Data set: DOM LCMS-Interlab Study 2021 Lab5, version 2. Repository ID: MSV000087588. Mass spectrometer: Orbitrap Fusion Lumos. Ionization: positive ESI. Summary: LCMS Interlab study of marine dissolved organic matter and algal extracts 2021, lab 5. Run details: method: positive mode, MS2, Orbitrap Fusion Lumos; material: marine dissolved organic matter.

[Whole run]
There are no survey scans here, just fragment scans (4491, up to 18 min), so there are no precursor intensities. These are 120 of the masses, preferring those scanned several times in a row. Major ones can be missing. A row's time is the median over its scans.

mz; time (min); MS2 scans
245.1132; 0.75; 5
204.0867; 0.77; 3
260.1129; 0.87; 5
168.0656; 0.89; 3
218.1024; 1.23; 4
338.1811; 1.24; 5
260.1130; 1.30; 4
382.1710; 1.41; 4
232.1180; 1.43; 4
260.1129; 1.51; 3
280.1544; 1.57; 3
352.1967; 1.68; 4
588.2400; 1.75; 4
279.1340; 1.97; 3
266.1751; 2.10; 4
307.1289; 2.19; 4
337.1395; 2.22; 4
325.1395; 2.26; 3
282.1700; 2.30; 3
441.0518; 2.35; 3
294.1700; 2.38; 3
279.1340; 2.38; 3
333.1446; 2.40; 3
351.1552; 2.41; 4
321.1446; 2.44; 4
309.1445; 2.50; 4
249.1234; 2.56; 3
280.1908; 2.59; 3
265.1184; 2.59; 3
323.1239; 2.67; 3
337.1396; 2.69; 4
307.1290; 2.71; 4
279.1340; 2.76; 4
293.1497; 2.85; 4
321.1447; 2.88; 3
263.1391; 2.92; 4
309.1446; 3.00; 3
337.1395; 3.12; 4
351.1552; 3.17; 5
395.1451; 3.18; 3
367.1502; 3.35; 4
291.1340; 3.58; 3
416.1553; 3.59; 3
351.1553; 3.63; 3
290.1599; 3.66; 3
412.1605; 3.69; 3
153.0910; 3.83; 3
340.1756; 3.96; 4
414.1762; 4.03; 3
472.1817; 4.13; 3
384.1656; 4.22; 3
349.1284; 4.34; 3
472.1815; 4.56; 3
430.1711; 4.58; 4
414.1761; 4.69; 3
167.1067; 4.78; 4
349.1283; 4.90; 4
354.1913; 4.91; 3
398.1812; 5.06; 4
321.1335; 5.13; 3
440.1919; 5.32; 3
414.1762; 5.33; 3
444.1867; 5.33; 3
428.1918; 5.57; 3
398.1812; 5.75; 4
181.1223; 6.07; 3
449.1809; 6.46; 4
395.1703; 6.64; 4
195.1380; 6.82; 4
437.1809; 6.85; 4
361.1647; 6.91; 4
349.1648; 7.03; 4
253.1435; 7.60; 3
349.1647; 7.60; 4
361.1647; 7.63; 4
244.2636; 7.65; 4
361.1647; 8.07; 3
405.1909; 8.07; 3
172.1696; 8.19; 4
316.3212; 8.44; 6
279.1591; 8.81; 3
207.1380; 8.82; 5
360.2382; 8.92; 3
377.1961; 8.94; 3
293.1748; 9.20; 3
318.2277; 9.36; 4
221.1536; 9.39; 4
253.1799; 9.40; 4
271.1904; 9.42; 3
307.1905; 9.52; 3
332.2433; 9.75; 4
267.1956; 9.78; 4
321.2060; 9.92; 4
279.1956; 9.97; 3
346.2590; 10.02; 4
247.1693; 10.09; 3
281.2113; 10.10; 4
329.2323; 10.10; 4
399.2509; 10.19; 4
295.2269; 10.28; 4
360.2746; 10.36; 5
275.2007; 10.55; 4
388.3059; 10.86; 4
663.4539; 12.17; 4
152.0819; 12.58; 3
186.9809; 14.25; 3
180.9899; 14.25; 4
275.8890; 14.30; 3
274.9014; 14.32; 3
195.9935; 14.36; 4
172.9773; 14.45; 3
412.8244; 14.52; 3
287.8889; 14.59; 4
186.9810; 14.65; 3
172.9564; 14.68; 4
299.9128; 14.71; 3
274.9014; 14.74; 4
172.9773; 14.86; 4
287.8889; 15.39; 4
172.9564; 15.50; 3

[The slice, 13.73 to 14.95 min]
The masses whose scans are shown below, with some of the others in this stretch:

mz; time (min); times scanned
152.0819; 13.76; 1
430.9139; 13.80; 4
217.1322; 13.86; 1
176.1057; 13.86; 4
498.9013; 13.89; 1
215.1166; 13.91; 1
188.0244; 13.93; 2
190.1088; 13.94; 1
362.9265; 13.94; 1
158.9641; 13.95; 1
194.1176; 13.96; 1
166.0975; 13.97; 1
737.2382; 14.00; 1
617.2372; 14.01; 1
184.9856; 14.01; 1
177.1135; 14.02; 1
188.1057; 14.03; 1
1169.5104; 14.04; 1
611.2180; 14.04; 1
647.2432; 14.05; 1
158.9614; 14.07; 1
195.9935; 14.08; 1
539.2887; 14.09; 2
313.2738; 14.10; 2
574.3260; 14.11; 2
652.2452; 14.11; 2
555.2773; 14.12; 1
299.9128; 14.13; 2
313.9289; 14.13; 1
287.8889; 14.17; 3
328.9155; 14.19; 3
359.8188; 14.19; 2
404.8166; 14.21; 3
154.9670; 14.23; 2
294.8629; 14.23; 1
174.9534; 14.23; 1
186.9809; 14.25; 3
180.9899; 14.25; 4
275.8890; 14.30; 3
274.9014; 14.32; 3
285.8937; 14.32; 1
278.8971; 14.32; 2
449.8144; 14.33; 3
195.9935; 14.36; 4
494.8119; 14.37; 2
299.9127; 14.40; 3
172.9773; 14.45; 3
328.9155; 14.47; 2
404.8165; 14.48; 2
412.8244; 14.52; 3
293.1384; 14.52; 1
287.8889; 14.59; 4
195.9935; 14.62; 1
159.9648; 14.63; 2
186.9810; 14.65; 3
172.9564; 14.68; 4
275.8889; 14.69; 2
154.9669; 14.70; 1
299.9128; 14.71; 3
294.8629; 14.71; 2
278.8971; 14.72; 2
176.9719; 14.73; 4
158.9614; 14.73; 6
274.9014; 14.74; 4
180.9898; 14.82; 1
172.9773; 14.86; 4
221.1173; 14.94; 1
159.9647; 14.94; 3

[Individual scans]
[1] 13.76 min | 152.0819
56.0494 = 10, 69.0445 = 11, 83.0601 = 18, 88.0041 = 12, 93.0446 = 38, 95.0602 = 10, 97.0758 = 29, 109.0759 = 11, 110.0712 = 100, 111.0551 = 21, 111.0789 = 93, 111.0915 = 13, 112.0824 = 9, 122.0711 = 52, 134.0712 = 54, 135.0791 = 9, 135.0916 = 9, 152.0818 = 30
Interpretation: The ion is C7H10N3O+.
Peaks:
  152.0818 = C7H10N3O+ precursor
  134.0712 = C7H8N3+ (loss of H2O)
  122.0711 = C6H8N3+ (loss of CH2O)
  111.0551 = C5H7N2O+ (loss of C2H3N)
  110.0712 = C5H8N3+ (loss of C2H2O)
  109.0759 = C6H9N2+ (loss of HNCO)
  97.0758 = C5H9N2+ (loss of C2HNO)
  95.0602 = C5H7N2+ (loss of C2H3NO)
  93.0446 = C5H5N2+ (loss of C2H5NO)
  83.0601 = C4H7N2+ (loss of C3H3NO)
  69.0445 = C3H5N2+ (loss of C4H5NO)
  56.0494 = C3H6N+ (loss of C4H4N2O)

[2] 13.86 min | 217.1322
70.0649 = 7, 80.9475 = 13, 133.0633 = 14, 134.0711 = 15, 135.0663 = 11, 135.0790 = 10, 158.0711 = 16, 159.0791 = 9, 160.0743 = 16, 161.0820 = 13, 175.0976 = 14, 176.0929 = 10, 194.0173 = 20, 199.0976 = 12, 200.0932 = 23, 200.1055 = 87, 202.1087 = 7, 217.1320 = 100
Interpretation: Losses from the precursor: NH3 to 200.1055. Low-mass fragments fit 161.0820 C8H9N4+, 158.0711 C9H8N3+, 70.0649 C4H8N+. Formula: undetermined. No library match.

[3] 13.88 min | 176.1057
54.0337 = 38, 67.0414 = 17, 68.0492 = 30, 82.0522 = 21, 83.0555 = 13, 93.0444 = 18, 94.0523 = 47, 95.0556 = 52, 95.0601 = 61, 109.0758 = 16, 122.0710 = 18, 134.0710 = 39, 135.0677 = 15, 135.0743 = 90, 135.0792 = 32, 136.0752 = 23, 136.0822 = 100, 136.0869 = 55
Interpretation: Low-mass fragments fit 136.0869 C7H10N3+, 134.0710 C7H8N3+, 122.0710 C6H8N3+, 109.0758 C6H9N2+, 68.0492 C4H6N+, 54.0337 C3H4N+. Formula: undetermined. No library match.

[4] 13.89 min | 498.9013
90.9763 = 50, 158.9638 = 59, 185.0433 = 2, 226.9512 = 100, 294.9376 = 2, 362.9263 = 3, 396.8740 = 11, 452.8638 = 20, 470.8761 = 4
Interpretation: Reads as salt cluster ion.

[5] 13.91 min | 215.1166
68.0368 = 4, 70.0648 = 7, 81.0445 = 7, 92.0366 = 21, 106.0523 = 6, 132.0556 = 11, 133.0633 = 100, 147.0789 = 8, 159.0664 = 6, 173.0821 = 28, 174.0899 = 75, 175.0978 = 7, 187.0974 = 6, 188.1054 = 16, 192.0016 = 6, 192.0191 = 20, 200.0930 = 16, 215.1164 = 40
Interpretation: Losses from the precursor: HCN to 188.1054. Low-mass fragments fit 173.0821 C9H9N4+, 159.0664 C8H7N4+, 81.0445 C4H5N2+, 70.0648 C4H8N+. Formula: undetermined. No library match.

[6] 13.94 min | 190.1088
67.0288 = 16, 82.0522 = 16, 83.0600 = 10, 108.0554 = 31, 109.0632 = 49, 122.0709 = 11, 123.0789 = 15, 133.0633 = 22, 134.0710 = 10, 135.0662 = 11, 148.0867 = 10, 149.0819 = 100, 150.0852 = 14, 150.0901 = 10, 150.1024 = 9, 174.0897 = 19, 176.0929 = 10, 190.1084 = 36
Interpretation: The ion is C9H12N5+.
Peaks:
  190.1084 = C9H12N5+ precursor
  176.0929 = C8H10N5+ (loss of CH2)
  174.0897 = C9H10N4+•
  150.1024 = C8H12N3+ (loss of CN2)
  150.0901 = C7H10N4+•
  149.0819 = C7H9N4+ (loss of C2H3N)
  148.0867 = C8H10N3+ (loss of CH2N2)
  135.0662 = C6H7N4+ (loss of C3H5N)
  134.0710 = C7H8N3+ (loss of C2H4N2)
  133.0633 = C7H7N3+•
  123.0789 = C6H9N3+•
  122.0709 = C6H8N3+ (loss of C3H4N2)
  109.0632 = C5H7N3+•
  108.0554 = C5H6N3+ (loss of C4H6N2)
  83.0600 = C4H7N2+
  67.0288 = C3H3N2+

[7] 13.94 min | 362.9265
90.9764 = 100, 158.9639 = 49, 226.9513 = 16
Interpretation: Reads as salt cluster ion.

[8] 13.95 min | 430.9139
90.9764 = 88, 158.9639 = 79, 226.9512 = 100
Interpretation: Reads as salt cluster ion.

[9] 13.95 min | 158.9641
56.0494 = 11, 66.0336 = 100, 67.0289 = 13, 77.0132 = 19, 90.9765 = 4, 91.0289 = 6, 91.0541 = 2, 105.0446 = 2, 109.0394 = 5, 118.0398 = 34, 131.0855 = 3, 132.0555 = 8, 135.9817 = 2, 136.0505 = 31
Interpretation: Formula: undetermined. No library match.

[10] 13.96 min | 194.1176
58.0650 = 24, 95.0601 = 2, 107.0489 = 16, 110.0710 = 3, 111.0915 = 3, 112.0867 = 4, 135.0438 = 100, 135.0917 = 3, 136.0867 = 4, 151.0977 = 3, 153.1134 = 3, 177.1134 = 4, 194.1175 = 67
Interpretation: Likely formula C11H15NO2 ([M+H]+, ion C11H16NO2+). This scan alone may not settle the call.
Peaks:
  194.1175 = C11H16NO2+ precursor
  135.0438 = C8H7O2+ (loss of C3H9N)
  107.0489 = C7H7O+ (loss of C4H9NO)
  58.0650 = C3H8N+

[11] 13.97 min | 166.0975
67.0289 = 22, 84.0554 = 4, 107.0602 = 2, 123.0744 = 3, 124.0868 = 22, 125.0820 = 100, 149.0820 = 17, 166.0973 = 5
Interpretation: Ion formula probably C8H12N3O+. The call may need more than this one scan.

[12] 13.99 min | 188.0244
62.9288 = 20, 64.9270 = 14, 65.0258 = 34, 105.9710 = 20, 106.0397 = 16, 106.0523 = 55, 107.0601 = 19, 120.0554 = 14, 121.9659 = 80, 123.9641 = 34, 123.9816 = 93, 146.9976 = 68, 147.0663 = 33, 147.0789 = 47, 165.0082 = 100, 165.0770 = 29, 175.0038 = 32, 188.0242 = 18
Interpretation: Reads as inorganic or metal-containing ion. This scan alone may not settle the call.

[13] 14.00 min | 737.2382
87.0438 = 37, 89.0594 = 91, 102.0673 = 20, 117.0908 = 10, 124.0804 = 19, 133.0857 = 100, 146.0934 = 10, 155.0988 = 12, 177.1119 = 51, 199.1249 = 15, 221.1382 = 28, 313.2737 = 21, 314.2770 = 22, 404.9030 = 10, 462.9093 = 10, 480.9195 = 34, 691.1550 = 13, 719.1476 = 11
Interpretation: Low-mass fragments fit 133.0857 C6H13O3+, 117.0908 C6H13O2+, 89.0594 C4H9O2+, 87.0438 C4H7O2+. Formula: undetermined. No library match.

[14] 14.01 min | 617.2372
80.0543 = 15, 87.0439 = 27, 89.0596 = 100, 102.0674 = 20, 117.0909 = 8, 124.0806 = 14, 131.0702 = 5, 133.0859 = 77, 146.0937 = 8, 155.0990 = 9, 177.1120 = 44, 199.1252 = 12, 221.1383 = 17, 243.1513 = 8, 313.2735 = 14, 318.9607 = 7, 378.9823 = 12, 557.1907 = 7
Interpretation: Low-mass fragments fit 133.0859 C6H13O3+, 131.0702 C6H11O3+, 117.0909 C6H13O2+, 89.0596 C4H9O2+, 87.0439 C4H7O2+. Formula: undetermined. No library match.

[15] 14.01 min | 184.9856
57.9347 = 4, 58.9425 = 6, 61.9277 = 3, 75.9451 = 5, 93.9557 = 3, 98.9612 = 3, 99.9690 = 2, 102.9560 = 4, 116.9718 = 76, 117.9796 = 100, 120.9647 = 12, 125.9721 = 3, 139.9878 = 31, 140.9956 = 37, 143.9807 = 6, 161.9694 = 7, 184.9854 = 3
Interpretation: Reads as inorganic or metal-containing ion.

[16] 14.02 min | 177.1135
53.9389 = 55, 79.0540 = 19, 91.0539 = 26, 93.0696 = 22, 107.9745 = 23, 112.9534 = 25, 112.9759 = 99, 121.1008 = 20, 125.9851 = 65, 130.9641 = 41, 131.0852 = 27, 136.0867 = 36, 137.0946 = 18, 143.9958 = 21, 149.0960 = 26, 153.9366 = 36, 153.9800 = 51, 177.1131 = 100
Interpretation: Ion formula probably C9H13N4+. This scan alone may not settle the call.

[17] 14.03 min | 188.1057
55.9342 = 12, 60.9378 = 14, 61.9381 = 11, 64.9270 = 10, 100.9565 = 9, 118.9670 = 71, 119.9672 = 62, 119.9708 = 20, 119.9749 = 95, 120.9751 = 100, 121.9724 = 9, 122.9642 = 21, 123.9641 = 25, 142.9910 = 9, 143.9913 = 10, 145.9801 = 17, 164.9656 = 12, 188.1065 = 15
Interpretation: Formula: undetermined. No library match.

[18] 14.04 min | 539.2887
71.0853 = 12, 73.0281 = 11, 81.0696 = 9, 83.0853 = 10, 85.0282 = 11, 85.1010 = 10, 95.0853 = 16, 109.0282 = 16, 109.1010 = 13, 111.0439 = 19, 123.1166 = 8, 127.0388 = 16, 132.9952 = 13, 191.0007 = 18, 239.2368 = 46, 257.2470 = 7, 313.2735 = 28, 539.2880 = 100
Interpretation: Ion formula probably C25H47O10S+.
Peaks:
  539.2880 = C25H47O10S+ precursor
  313.2735 = C19H37O3+
  257.2470 = C16H33O2+
  239.2368 = C16H31O+
  191.0007 = C6H7O5S+
  132.9952 = C4H5O3S+
  127.0388 = C6H7O3+
  123.1166 = C9H15+
  111.0439 = C6H7O2+
  109.1010 = C8H13+
  109.0282 = C6H5O2+
  95.0853 = C7H11+
  85.1010 = C6H13+
  85.0282 = C4H5O2+
  83.0853 = C6H11+
  81.0696 = C6H9+
  73.0281 = C3H5O2+
  71.0853 = C5H11+

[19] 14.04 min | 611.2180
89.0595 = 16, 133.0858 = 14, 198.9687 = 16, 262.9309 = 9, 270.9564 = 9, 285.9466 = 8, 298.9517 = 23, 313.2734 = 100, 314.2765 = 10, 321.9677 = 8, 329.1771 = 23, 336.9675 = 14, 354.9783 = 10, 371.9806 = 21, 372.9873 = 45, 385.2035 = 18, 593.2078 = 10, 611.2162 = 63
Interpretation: Low-mass fragments fit 133.0858 C6H13O3+, 89.0595 C4H9O2+. Formula: undetermined. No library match.

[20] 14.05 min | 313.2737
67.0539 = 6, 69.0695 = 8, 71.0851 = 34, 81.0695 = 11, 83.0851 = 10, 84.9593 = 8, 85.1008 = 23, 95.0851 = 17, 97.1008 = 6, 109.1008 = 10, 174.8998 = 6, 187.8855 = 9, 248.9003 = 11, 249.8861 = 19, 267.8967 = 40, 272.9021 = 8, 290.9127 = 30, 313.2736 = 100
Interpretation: Ion formula probably C19H37O3+.

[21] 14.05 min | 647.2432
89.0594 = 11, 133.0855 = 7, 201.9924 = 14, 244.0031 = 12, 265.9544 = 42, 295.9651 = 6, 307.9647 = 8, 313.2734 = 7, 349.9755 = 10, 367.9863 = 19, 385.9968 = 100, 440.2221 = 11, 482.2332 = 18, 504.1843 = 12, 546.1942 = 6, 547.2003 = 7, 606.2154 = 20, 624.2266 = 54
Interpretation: Low-mass fragments fit 133.0855 C6H13O3+, 89.0594 C4H9O2+. Formula: undetermined. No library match.

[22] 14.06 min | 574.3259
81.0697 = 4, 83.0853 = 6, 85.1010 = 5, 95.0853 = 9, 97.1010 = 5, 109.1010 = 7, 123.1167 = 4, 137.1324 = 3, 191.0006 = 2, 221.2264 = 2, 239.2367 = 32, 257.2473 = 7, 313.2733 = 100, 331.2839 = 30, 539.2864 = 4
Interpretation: Tentatively the lipid SQMG 16:0 (C25H48O11S, [M+NH4]+).
Peaks:
  331.2839 = C19H39O4+
  313.2733 = C19H37O3+
  257.2473 = C16H33O2+
  239.2367 = C16H31O+
  109.1010 = C8H13+
  97.1010 = C7H13+
  95.0853 = C7H11+
  85.1010 = C6H13+
  83.0853 = C6H11+
  81.0697 = C6H9+

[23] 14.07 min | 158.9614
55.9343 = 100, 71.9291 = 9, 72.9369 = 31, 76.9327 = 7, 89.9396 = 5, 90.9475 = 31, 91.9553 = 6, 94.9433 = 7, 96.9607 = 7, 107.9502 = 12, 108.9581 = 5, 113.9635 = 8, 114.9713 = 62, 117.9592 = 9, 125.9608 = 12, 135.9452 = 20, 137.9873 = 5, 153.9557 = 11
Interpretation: Reads as salt cluster ion.

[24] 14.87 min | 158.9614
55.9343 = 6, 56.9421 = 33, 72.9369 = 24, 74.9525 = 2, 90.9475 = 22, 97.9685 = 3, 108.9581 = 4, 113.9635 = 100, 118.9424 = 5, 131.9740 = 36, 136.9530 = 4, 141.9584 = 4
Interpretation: Reads as salt cluster ion.

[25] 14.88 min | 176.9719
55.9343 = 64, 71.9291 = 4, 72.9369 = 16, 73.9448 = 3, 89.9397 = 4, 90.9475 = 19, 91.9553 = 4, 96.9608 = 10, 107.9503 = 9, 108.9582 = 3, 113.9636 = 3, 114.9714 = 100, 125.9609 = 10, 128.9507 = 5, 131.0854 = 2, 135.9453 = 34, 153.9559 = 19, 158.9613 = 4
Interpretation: Reads as inorganic or metal-containing ion.

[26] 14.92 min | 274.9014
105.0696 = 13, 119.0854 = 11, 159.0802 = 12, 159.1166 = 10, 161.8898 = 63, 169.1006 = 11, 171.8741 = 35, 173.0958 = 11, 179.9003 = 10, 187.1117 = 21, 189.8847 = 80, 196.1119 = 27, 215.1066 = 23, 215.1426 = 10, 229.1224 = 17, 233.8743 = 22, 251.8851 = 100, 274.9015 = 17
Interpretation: Reads as inorganic or metal-containing ion. This scan alone may not settle the call.

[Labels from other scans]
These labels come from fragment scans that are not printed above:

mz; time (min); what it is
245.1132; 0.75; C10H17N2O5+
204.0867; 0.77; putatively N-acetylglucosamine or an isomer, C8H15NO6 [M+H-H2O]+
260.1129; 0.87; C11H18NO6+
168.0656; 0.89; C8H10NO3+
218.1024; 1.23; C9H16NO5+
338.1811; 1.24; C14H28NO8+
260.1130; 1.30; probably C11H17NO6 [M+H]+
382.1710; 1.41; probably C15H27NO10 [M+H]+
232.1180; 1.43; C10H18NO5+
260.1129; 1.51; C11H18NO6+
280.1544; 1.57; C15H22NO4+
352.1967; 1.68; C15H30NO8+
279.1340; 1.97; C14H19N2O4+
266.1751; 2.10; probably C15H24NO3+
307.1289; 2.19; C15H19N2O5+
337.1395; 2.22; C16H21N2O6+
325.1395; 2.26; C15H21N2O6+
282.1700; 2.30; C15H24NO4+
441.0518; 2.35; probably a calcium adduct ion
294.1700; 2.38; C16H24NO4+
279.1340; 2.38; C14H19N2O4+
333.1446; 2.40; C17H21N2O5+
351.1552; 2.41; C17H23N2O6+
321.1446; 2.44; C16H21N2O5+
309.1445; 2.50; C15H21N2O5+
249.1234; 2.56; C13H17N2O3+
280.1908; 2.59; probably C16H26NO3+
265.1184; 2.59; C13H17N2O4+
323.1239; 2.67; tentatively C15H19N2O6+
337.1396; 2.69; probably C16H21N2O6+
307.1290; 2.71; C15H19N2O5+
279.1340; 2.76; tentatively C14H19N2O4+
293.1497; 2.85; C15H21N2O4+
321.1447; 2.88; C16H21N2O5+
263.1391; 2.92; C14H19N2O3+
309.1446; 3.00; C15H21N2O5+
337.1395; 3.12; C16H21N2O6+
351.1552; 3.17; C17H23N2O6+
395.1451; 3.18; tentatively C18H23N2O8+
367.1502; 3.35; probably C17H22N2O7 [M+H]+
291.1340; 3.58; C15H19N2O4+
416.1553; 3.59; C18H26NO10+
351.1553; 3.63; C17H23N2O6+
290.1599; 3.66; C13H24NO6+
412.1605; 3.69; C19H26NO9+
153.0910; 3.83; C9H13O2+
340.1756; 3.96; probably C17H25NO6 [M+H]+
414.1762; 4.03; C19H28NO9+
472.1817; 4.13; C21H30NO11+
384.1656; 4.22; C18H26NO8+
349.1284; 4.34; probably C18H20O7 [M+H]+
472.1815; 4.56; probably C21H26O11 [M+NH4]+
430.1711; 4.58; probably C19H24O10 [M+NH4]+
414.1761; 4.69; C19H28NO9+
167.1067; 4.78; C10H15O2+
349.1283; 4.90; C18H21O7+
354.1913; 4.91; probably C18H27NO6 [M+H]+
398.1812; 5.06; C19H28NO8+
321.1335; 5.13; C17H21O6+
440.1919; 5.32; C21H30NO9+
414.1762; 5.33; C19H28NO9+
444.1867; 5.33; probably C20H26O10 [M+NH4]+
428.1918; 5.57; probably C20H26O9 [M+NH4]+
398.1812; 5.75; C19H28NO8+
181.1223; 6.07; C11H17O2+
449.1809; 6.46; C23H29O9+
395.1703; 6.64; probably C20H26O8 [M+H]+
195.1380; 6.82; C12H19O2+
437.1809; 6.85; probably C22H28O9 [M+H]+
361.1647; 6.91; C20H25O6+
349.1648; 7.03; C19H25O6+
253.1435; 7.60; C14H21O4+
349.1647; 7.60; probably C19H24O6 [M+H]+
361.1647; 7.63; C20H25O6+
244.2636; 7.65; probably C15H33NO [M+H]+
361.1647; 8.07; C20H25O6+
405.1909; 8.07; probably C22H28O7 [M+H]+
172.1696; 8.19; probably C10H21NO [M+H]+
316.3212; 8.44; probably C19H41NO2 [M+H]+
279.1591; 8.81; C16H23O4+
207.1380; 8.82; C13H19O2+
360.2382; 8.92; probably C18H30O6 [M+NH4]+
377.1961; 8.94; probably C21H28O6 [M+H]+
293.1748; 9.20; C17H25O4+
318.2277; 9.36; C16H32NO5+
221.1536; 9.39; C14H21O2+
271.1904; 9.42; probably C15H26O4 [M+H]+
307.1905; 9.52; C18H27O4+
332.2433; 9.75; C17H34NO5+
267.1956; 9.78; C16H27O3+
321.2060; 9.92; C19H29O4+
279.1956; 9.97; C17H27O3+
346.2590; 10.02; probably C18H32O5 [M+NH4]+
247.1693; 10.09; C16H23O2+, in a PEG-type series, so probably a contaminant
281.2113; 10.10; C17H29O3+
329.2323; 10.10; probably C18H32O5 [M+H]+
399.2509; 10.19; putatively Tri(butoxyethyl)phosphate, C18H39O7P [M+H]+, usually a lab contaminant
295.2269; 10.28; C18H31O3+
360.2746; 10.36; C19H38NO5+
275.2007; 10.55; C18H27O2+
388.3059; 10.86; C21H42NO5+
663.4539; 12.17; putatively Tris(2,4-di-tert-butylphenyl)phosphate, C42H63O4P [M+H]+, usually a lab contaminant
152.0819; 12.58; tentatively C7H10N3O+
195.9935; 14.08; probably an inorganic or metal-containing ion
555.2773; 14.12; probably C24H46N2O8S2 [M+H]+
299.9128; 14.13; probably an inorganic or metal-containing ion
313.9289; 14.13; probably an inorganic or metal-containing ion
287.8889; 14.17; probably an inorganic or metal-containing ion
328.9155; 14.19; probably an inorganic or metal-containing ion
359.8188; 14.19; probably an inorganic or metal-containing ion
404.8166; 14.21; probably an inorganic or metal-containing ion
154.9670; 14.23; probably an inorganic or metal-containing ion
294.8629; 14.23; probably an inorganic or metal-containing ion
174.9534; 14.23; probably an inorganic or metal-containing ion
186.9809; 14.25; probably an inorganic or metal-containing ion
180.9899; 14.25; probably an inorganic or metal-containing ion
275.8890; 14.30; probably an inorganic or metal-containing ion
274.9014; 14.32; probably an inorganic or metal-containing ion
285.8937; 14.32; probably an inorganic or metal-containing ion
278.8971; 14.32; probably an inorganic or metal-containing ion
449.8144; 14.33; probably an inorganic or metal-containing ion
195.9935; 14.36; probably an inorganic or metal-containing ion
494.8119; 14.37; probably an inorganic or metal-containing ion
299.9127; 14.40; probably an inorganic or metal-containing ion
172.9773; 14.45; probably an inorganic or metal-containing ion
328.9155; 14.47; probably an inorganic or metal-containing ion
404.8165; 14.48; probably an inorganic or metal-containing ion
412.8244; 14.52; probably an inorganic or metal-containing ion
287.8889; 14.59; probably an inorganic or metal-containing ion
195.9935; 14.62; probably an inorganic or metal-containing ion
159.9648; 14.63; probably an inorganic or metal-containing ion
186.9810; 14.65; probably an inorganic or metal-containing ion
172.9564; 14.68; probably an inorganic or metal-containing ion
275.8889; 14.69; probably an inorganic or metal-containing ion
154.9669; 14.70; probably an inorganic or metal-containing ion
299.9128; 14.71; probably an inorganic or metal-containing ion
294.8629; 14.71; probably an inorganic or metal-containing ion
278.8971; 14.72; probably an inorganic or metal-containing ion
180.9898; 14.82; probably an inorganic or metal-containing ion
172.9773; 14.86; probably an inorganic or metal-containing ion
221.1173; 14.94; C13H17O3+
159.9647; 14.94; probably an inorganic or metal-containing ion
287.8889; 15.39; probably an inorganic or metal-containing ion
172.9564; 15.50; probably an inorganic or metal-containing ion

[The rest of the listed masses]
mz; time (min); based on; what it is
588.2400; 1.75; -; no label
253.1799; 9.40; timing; probably [M+H-H2O]+ of the molecule that gives 271.1904 (C15H26O4)
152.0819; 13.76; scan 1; C7H10N3O+
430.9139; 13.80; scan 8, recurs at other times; probably a salt cluster ion (perhaps background, or a peak's tail)
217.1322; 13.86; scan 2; no label
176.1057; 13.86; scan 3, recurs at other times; no label (perhaps background, or a peak's tail)
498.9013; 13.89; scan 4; probably a salt cluster ion
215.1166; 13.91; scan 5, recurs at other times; no label (perhaps background, or a peak's tail)
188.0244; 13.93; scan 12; probably an inorganic or metal-containing ion
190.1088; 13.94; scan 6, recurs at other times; C9H12N5+ (perhaps background, or a peak's tail)
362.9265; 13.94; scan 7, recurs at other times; probably a salt cluster ion (perhaps background, or a peak's tail)
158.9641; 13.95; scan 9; no label
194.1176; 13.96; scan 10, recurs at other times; probably C11H15NO2 [M+H]+ (perhaps background, or a peak's tail)
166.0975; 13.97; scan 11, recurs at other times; tentatively C8H12N3O+ (perhaps background, or a peak's tail)
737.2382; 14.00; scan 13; no label
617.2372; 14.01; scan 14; no label
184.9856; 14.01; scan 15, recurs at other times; probably an inorganic or metal-containing ion (perhaps background, or a peak's tail)
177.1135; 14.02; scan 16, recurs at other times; tentatively C9H13N4+ (perhaps background, or a peak's tail)
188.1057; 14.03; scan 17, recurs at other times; no label (perhaps background, or a peak's tail)
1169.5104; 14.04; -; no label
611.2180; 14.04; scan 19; no label
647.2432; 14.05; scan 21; no label
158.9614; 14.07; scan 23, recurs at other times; probably a salt cluster ion (perhaps background, or a peak's tail)
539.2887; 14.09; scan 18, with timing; probably [M+H-H2O]+ of the molecule that gives 574.3260 (tentatively SQMG 16:0)
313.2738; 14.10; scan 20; tentatively C19H37O3+
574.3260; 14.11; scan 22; tentatively SQMG 16:0, C25H48O11S [M+NH4]+
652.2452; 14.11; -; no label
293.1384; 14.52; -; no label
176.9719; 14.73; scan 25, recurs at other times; probably an inorganic or metal-containing ion (perhaps background, or a peak's tail)
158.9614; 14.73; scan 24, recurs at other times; probably a salt cluster ion (perhaps background, or a peak's tail)
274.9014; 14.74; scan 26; probably an inorganic or metal-containing ion

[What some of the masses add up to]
- At 9.42 min, 2 masses probably come from one molecule, C15H26O4: 271.1904 [M+H]+ and 253.1799 [M+H-H2O]+.
- At 14.11 min, 2 masses probably come from one molecule, tentatively SQMG 16:0 (C25H48O11S): 574.3260 [M+NH4]+ and 539.2887 [M+H-H2O]+.